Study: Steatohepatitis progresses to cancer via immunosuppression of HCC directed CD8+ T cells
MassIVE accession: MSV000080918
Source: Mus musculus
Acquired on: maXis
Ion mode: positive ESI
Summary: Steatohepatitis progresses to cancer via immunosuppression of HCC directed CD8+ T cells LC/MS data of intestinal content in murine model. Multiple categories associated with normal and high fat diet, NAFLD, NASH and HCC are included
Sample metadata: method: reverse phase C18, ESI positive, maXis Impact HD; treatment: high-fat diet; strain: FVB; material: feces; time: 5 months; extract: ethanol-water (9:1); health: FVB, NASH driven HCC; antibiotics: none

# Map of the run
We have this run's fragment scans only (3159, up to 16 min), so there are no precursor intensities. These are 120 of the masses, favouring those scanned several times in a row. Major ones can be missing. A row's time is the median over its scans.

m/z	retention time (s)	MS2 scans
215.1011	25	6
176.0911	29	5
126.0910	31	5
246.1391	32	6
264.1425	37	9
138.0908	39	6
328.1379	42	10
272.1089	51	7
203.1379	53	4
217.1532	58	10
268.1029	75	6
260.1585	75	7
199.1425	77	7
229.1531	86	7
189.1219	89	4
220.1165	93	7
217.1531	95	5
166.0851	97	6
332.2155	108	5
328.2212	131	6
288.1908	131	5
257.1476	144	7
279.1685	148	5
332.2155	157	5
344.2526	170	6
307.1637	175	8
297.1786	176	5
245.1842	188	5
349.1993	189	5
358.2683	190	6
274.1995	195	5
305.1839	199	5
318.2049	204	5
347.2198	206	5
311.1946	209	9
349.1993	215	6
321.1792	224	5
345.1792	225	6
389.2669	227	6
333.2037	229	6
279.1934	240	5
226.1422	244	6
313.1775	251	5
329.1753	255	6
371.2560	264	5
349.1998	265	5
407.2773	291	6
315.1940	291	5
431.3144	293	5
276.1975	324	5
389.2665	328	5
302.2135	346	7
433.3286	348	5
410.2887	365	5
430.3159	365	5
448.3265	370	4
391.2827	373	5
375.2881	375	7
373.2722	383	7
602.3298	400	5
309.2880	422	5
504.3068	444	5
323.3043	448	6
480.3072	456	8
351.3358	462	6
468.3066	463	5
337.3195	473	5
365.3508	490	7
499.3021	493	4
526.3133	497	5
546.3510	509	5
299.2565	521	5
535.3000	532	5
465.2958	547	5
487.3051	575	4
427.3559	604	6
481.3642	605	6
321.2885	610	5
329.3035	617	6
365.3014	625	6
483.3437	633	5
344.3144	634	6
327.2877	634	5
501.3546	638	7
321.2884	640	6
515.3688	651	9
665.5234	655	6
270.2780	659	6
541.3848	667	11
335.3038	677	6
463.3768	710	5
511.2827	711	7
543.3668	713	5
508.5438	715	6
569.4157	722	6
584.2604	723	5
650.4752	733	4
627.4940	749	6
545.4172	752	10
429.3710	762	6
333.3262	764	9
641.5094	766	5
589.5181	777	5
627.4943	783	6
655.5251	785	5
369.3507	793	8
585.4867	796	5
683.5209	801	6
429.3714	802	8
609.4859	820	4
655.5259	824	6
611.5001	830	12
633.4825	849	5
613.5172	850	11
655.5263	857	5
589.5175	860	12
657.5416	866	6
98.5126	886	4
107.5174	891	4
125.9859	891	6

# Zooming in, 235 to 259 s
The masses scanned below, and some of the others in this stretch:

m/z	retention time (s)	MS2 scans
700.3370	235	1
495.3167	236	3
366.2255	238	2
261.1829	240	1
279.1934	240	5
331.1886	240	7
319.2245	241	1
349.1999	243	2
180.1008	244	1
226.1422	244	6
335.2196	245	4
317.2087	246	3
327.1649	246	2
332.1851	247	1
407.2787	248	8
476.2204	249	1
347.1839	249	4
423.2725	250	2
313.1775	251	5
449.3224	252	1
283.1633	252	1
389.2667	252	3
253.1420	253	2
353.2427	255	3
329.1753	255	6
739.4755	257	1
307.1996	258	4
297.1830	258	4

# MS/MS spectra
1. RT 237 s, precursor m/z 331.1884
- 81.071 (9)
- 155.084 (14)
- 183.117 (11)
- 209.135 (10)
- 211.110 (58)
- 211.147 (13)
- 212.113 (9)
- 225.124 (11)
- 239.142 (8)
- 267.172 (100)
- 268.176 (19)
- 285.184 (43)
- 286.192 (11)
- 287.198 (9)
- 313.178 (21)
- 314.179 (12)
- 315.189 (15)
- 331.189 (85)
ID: Composition C20H27O4+; not identified further.
Fragment ions:
- 81.071: C6H9+
- 155.084: C12H11+
- 183.117: C14H15+
- 211.110: C15H15O+
- 211.147: C16H19+
- 239.142: C17H19O+
- 267.172: C19H23O+
- 285.184: C19H25O2+
- 287.198: C19H27O2+
- 313.178: C20H25O3+
- 331.189: precursor

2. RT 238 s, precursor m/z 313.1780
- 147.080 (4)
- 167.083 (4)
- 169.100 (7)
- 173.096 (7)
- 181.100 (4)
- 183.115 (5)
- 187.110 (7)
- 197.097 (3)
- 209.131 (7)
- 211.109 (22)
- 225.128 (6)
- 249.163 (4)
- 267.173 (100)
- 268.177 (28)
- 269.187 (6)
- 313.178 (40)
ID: Composition C20H25O3+; not identified further.
Fragment ions:
- 169.100: C13H13+
- 173.096: C12H13O+
- 183.115: C14H15+
- 187.110: C13H15O+
- 209.131: C16H17+
- 211.109: C15H15O+
- 225.128: C16H17O+
- 267.173: C19H23O+
- 269.187: C19H25O+
- 313.178: precursor

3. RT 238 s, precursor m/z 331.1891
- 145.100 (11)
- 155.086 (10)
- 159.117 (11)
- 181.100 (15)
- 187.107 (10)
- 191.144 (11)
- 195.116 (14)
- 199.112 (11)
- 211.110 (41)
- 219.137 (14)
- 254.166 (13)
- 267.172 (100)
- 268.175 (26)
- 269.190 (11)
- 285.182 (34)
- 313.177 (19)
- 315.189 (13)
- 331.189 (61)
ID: Composition C20H27O4+; not identified further.
Fragment ions:
- 145.100: C11H13+
- 155.086: C12H11+
- 159.117: C12H15+
- 181.100: C14H13+
- 195.116: C15H15+
- 199.112: C14H15O+
- 211.110: C15H15O+
- 219.137: C14H19O2+
- 267.172: C19H23O+
- 269.190: C19H25O+
- 285.182: C19H25O2+
- 313.177: C20H25O3+
- 331.189: precursor

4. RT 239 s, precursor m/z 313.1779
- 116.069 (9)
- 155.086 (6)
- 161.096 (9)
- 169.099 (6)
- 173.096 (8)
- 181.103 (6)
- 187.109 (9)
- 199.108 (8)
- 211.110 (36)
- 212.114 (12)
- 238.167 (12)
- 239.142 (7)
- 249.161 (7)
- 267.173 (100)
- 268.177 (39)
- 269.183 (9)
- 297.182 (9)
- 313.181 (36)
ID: Composition C20H25O3+; not identified further.
Fragment ions:
- 161.096: C11H13O+
- 169.099: C13H13+
- 173.096: C12H13O+
- 187.109: C13H15O+
- 211.110: C15H15O+
- 239.142: C17H19O+
- 249.161: C19H21+
- 267.173: C19H23O+
- 313.181: precursor

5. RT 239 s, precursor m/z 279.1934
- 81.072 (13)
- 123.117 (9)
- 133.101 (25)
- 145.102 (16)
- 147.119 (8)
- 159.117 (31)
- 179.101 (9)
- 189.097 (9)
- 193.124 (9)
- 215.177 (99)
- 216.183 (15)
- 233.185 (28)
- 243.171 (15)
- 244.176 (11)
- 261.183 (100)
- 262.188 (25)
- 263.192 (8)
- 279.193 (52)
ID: Composition C17H27O3+; not identified further.
Fragment ions:
- 123.117: C9H15+
- 133.101: C10H13+
- 159.117: C12H15+
- 215.177: C16H23+
- 243.171: C17H23O+
- 261.183: C17H25O2+
- 279.193: precursor

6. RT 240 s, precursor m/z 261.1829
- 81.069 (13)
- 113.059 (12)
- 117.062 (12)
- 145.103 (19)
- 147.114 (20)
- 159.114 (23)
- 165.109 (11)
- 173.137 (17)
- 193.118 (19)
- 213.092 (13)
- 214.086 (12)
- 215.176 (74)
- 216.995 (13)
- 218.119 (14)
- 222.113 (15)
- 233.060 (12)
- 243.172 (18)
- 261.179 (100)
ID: Mass differences fit H2O to 243.172. Fragments with one fitting formula: 81.069 C6H9+.

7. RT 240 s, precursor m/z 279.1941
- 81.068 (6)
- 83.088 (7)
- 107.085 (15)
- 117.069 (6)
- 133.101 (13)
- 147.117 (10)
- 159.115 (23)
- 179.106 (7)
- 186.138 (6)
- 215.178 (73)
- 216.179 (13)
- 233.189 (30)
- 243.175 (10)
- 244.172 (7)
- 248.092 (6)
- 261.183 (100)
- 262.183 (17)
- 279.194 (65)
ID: Composition C17H27O3+; not identified further.
Fragment ions:
- 81.068: C6H9+
- 107.085: C8H11+
- 117.069: C9H9+
- 133.101: C10H13+
- 147.117: C11H15+
- 159.115: C12H15+
- 179.106: C11H15O2+
- 215.178: C16H23+
- 233.189: C16H25O+
- 243.175: C17H23O+
- 261.183: C17H25O2+
- 279.194: precursor

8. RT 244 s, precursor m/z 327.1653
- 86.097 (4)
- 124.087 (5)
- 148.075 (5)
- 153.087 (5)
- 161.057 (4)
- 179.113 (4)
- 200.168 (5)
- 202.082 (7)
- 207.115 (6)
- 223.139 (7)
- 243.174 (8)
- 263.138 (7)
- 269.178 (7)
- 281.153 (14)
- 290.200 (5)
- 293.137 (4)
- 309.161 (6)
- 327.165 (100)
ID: Tentative composition C17H24N2NaO3+. This ion alone may not settle the call.

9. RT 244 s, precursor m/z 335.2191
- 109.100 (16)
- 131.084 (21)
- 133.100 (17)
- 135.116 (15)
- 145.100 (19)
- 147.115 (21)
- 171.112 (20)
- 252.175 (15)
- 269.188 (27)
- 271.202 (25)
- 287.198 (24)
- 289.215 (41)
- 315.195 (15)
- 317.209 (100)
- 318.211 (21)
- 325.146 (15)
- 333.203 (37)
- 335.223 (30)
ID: Composition C20H31O4+; not identified further.
Fragment ions:
- 109.100: C8H13+
- 131.084: C10H11+
- 133.100: C10H13+
- 135.116: C10H15+
- 145.100: C11H13+
- 147.115: C11H15+
- 269.188: C19H25O+
- 287.198: C19H27O2+
- 289.215: C19H29O2+
- 317.209: C20H29O3+
- 335.223: precursor

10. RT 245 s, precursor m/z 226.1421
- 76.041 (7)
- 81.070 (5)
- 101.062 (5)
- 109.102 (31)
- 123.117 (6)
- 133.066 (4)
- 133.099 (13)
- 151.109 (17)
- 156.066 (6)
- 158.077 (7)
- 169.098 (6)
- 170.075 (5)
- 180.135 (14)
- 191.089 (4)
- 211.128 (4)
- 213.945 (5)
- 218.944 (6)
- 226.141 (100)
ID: Composition C12H20NO3+; not identified further.

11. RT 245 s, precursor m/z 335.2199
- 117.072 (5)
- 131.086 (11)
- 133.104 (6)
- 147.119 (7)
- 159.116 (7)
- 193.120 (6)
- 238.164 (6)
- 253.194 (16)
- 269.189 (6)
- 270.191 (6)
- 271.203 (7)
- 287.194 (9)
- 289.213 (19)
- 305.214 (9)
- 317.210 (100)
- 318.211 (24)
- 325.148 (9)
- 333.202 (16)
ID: C20H31O4+; most likely C20H30O4 as [M+H]+. No structure assigned.
Fragment ions:
- 131.086: C10H11+
- 159.116: C12H15+
- 193.120: C12H17O2+
- 253.194: C19H25+
- 269.189: C19H25O+
- 271.203: C19H27O+
- 317.210: C20H29O3+

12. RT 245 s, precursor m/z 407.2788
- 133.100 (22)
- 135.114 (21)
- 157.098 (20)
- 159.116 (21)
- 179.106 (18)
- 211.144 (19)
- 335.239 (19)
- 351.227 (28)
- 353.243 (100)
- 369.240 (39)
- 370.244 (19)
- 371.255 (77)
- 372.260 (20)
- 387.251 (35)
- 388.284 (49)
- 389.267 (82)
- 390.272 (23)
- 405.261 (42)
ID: C24H39O5+; most likely C24H38O5 as [M+H]+. No structure assigned.

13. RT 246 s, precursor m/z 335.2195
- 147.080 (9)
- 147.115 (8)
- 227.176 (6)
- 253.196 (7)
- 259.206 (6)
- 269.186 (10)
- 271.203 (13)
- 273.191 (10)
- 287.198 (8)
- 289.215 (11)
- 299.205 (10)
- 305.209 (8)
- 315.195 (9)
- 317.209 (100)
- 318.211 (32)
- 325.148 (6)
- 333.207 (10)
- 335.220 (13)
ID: C20H31O4+; most likely C20H30O4 as [M+H]+. No structure assigned.
Fragment ions:
- 147.080: C10H11O+
- 147.115: C11H15+
- 253.196: C19H25+
- 259.206: C18H27O+
- 271.203: C19H27O+
- 287.198: C19H27O2+
- 289.215: C19H29O2+
- 305.209: C19H29O3+
- 317.209: C20H29O3+
- 335.220: precursor

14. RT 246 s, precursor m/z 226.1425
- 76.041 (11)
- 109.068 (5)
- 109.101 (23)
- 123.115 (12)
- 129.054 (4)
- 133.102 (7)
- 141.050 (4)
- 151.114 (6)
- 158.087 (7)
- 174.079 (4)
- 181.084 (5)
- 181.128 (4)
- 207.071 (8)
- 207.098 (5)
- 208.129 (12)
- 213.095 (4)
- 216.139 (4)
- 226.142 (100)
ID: Composition C12H20NO3+; not identified further.

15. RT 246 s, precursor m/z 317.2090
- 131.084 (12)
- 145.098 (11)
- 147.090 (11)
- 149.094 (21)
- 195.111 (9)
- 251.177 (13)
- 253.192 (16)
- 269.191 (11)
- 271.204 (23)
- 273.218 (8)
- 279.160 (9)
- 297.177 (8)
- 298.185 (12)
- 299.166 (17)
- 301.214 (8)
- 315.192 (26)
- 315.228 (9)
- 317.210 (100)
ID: C20H29O3+; most likely C20H28O3 as [M+H]+. No structure assigned.

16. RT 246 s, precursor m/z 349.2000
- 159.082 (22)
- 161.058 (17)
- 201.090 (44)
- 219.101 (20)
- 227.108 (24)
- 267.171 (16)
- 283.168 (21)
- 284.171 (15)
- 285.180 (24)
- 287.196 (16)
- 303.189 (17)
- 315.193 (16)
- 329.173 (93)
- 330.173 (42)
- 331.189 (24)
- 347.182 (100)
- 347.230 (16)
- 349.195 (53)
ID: Mass differences fit H2O to 331.189.

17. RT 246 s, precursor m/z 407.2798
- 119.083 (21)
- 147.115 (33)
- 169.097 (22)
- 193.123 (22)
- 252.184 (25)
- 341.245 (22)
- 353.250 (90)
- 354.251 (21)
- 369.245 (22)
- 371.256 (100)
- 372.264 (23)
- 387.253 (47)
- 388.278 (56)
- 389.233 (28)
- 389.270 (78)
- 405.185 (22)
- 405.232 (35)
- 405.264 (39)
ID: Tentative composition C24H39O5+.

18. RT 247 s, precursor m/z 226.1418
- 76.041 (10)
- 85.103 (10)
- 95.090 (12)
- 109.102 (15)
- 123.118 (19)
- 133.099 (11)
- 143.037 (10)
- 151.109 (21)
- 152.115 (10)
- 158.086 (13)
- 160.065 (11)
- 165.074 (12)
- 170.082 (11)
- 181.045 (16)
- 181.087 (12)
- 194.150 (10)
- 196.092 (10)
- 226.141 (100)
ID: Tentative composition C12H20NO3+.

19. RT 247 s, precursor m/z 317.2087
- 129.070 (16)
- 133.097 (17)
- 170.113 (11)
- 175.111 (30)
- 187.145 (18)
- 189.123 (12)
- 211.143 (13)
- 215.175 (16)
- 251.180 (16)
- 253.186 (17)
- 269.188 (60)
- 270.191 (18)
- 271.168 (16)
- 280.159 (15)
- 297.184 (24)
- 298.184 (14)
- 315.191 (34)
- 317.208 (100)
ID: C20H29O3+; most likely C20H28O3 as [M+H]+. No structure assigned.

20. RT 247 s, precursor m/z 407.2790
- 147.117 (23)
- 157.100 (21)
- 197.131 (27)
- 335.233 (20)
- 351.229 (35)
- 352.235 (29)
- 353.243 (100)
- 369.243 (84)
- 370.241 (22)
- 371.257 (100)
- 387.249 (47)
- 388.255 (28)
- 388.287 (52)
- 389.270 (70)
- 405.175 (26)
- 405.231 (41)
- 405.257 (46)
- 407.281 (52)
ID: Composition C24H39O5+; not identified further.

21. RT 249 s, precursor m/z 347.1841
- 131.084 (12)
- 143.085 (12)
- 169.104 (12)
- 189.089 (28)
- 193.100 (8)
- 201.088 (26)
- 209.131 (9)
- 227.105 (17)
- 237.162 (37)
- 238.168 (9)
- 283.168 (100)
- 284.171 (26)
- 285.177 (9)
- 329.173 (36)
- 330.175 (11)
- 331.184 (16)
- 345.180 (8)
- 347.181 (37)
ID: C20H27O5+; most likely C20H26O5 as [M+H]+. No structure assigned.
Fragment ions:
- 131.084: C10H11+
- 143.085: C11H11+
- 189.089: C12H13O2+
- 209.131: C16H17+
- 227.105: C15H15O2+
- 237.162: C18H21+
- 283.168: C19H23O2+
- 329.173: C20H25O4+
- 347.181: precursor

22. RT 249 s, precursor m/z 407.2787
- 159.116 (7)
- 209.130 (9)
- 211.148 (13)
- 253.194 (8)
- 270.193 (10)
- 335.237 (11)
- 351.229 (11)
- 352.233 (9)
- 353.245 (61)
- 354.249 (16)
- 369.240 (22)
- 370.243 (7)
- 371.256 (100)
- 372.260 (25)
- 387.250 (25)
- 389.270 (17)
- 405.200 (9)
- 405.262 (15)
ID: [M+H]+ of C24H38O5; a weak lead is 3-Dehydrocholic acid, CC(CCC(=O)O)C1CCC2C3C(O)CC4CC(=O)CCC4(C)C3CC(O)C12C or something close to it.
Fragment ions:
- 159.116: C12H15+
- 209.130: C16H17+
- 211.148: C16H19+
- 335.237: C24H31O+
- 353.245: C24H33O2+
- 371.256: C24H35O3+
- 389.270: C24H37O4+
Structure candidates for C24H38O5 [M+H]+, most likely first:
- 0.24 3-Dehydrocholic acid, CC(CCC(=O)O)C1CCC2C3C(O)CC4CC(=O)CCC4(C)C3CC(O)C12C
- 0.76 other

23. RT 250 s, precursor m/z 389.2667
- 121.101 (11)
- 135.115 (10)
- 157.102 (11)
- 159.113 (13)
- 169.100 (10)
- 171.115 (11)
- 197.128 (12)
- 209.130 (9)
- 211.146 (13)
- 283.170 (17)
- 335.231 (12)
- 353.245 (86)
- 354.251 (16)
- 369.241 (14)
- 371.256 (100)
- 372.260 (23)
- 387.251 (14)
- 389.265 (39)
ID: Elutes with scan 22, and the two masses fit one molecule, C24H38O5, as [M+H]+ there and [M+H-H2O]+ here. So this ion is probably C24H37O4+.
Fragment ions:
- 121.101: C9H13+
- 135.115: C10H15+
- 169.100: C13H13+
- 171.115: C13H15+
- 209.130: C16H17+
- 211.146: C16H19+
- 353.245: C24H33O2+
- 371.256: C24H35O3+
- 389.265: precursor

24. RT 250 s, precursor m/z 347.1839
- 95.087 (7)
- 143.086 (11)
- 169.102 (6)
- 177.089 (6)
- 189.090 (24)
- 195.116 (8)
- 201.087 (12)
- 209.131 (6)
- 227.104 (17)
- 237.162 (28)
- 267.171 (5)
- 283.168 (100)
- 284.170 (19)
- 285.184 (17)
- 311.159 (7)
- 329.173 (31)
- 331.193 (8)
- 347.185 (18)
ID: C20H27O5+; most likely C20H26O5 as [M+H]+. No structure assigned.
Fragment ions:
- 143.086: C11H11+
- 177.089: C11H13O2+
- 189.090: C12H13O2+
- 195.116: C15H15+
- 209.131: C16H17+
- 227.104: C15H15O2+
- 237.162: C18H21+
- 283.168: C19H23O2+
- 285.184: C19H25O2+
- 329.173: C20H25O4+
- 347.185: precursor

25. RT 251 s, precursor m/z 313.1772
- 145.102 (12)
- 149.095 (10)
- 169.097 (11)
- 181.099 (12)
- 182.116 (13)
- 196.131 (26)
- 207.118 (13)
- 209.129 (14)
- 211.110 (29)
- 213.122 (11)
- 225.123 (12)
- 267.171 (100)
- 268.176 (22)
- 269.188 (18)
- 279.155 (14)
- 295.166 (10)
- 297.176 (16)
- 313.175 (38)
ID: C20H25O3+; most likely C20H24O3 as [M+H]+. No structure assigned.

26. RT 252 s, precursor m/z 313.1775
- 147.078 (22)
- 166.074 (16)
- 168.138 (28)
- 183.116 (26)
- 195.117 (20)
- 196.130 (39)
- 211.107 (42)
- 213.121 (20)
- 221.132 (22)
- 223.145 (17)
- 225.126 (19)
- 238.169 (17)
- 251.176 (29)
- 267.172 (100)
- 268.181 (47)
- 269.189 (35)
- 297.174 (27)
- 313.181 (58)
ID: C20H25O3+; most likely C20H24O3 as [M+H]+. No structure assigned.
Fragment ions:
- 183.116: C14H15+
- 195.117: C15H15+
- 221.132: C17H17+
- 223.145: C17H19+
- 225.126: C16H17O+
- 267.172: C19H23O+
- 269.189: C19H25O+
- 313.181: precursor

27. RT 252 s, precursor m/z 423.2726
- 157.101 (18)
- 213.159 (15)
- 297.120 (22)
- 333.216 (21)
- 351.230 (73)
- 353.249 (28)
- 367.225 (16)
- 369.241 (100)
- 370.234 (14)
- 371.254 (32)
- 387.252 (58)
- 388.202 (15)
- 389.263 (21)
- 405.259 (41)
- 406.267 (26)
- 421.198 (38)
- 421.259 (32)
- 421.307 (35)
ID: Composition C24H39O6+; not identified further.

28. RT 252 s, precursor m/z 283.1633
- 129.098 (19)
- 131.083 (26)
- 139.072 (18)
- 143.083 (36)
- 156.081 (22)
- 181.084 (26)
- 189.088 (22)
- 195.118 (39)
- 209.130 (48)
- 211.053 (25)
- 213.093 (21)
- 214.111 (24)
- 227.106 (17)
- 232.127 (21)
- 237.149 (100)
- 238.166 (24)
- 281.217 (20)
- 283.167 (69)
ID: No confident match or formula.

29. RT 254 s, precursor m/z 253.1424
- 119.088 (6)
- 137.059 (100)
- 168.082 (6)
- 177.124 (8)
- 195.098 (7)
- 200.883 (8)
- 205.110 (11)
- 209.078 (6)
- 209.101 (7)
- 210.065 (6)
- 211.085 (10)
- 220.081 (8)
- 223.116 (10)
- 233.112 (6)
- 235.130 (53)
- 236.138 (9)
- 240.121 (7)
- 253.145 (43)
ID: C14H21O4+; most likely C14H20O4 as [M+H]+. No structure assigned.
Fragment ions:
- 137.059: C8H9O2+
- 253.145: precursor
Structure candidates for C14H20O4 [M+H]+, most likely first:
- 0.05 COc1cc(CCCCCCC(=O)O)ccc1O (in silico)
- 0.03 3-methylbutyl 2-(2,5-dihydroxy-4-methylphenyl)acetate, Cc1cc(O)c(CC(=O)OCCC(C)C)cc1O
- 0.03 ethyl 2-[(3-hydroxy-4-methoxyphenyl)methyl]butanoate, CCOC(=O)C(CC)Cc1ccc(OC)c(O)c1
- 0.89 other

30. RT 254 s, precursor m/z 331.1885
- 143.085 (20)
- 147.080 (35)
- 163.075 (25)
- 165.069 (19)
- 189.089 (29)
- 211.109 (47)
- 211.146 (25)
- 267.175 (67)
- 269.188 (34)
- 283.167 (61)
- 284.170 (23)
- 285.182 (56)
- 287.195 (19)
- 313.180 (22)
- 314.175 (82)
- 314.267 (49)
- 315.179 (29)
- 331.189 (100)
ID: Composition C20H27O4+; not identified further.
Fragment ions:
- 143.085: C11H11+
- 147.080: C10H11O+
- 163.075: C10H11O2+
- 165.069: C13H9+
- 189.089: C12H13O2+
- 211.146: C16H19+
- 267.175: C19H23O+
- 269.188: C19H25O+
- 283.167: C19H23O2+
- 285.182: C19H25O2+
- 313.180: C20H25O3+
- 331.189: precursor

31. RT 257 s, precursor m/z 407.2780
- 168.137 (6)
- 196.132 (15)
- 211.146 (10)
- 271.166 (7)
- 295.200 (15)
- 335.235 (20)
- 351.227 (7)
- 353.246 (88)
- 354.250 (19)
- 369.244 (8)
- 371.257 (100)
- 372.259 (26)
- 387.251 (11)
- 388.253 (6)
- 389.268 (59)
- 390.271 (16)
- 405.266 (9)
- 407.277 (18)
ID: Composition C24H39O5+; not identified further. A better scan would help confirm this.
Fragment ions:
- 211.146: C16H19+
- 335.235: C24H31O+
- 353.246: C24H33O2+
- 371.257: C24H35O3+
- 389.268: C24H37O4+
- 407.277: precursor

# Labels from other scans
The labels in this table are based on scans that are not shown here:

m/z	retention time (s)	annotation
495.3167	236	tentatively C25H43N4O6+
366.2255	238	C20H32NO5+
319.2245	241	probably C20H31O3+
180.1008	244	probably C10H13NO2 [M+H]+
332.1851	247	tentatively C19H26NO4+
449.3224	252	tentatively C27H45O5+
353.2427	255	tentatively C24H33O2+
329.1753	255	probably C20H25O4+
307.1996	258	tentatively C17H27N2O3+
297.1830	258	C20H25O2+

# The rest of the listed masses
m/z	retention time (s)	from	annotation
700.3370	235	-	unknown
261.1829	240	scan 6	unknown
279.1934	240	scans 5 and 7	C17H27O3+
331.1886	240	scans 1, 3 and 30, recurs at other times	C20H27O4+ (perhaps background, or a peak's tail)
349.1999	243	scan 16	unknown
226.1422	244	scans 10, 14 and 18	probably C12H20NO3+
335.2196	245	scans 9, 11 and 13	probably C20H30O4 [M+H]+
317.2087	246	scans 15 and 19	probably C20H28O3 [M+H]+
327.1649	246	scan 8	tentatively C17H24N2NaO3+
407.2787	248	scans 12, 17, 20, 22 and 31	tentatively 3-Dehydrocholic acid or an isomer, C24H38O5 [M+H]+
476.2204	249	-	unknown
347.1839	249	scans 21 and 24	probably C20H26O5 [M+H]+
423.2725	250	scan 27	probably C24H39O6+
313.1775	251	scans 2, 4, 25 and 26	probably C20H24O3 [M+H]+
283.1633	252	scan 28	unknown
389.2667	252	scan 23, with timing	probably [M+H-H2O]+ of the molecule that gives 407.2787 (tentatively 3-Dehydrocholic acid or an isomer)
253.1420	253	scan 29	probably C14H20O4 [M+H]+
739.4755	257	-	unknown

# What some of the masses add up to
- At 248 s, 2 masses probably come from one molecule, tentatively 3-Dehydrocholic acid or an isomer (C24H38O5): 407.2787 [M+H]+ and 389.2667 [M+H-H2O]+.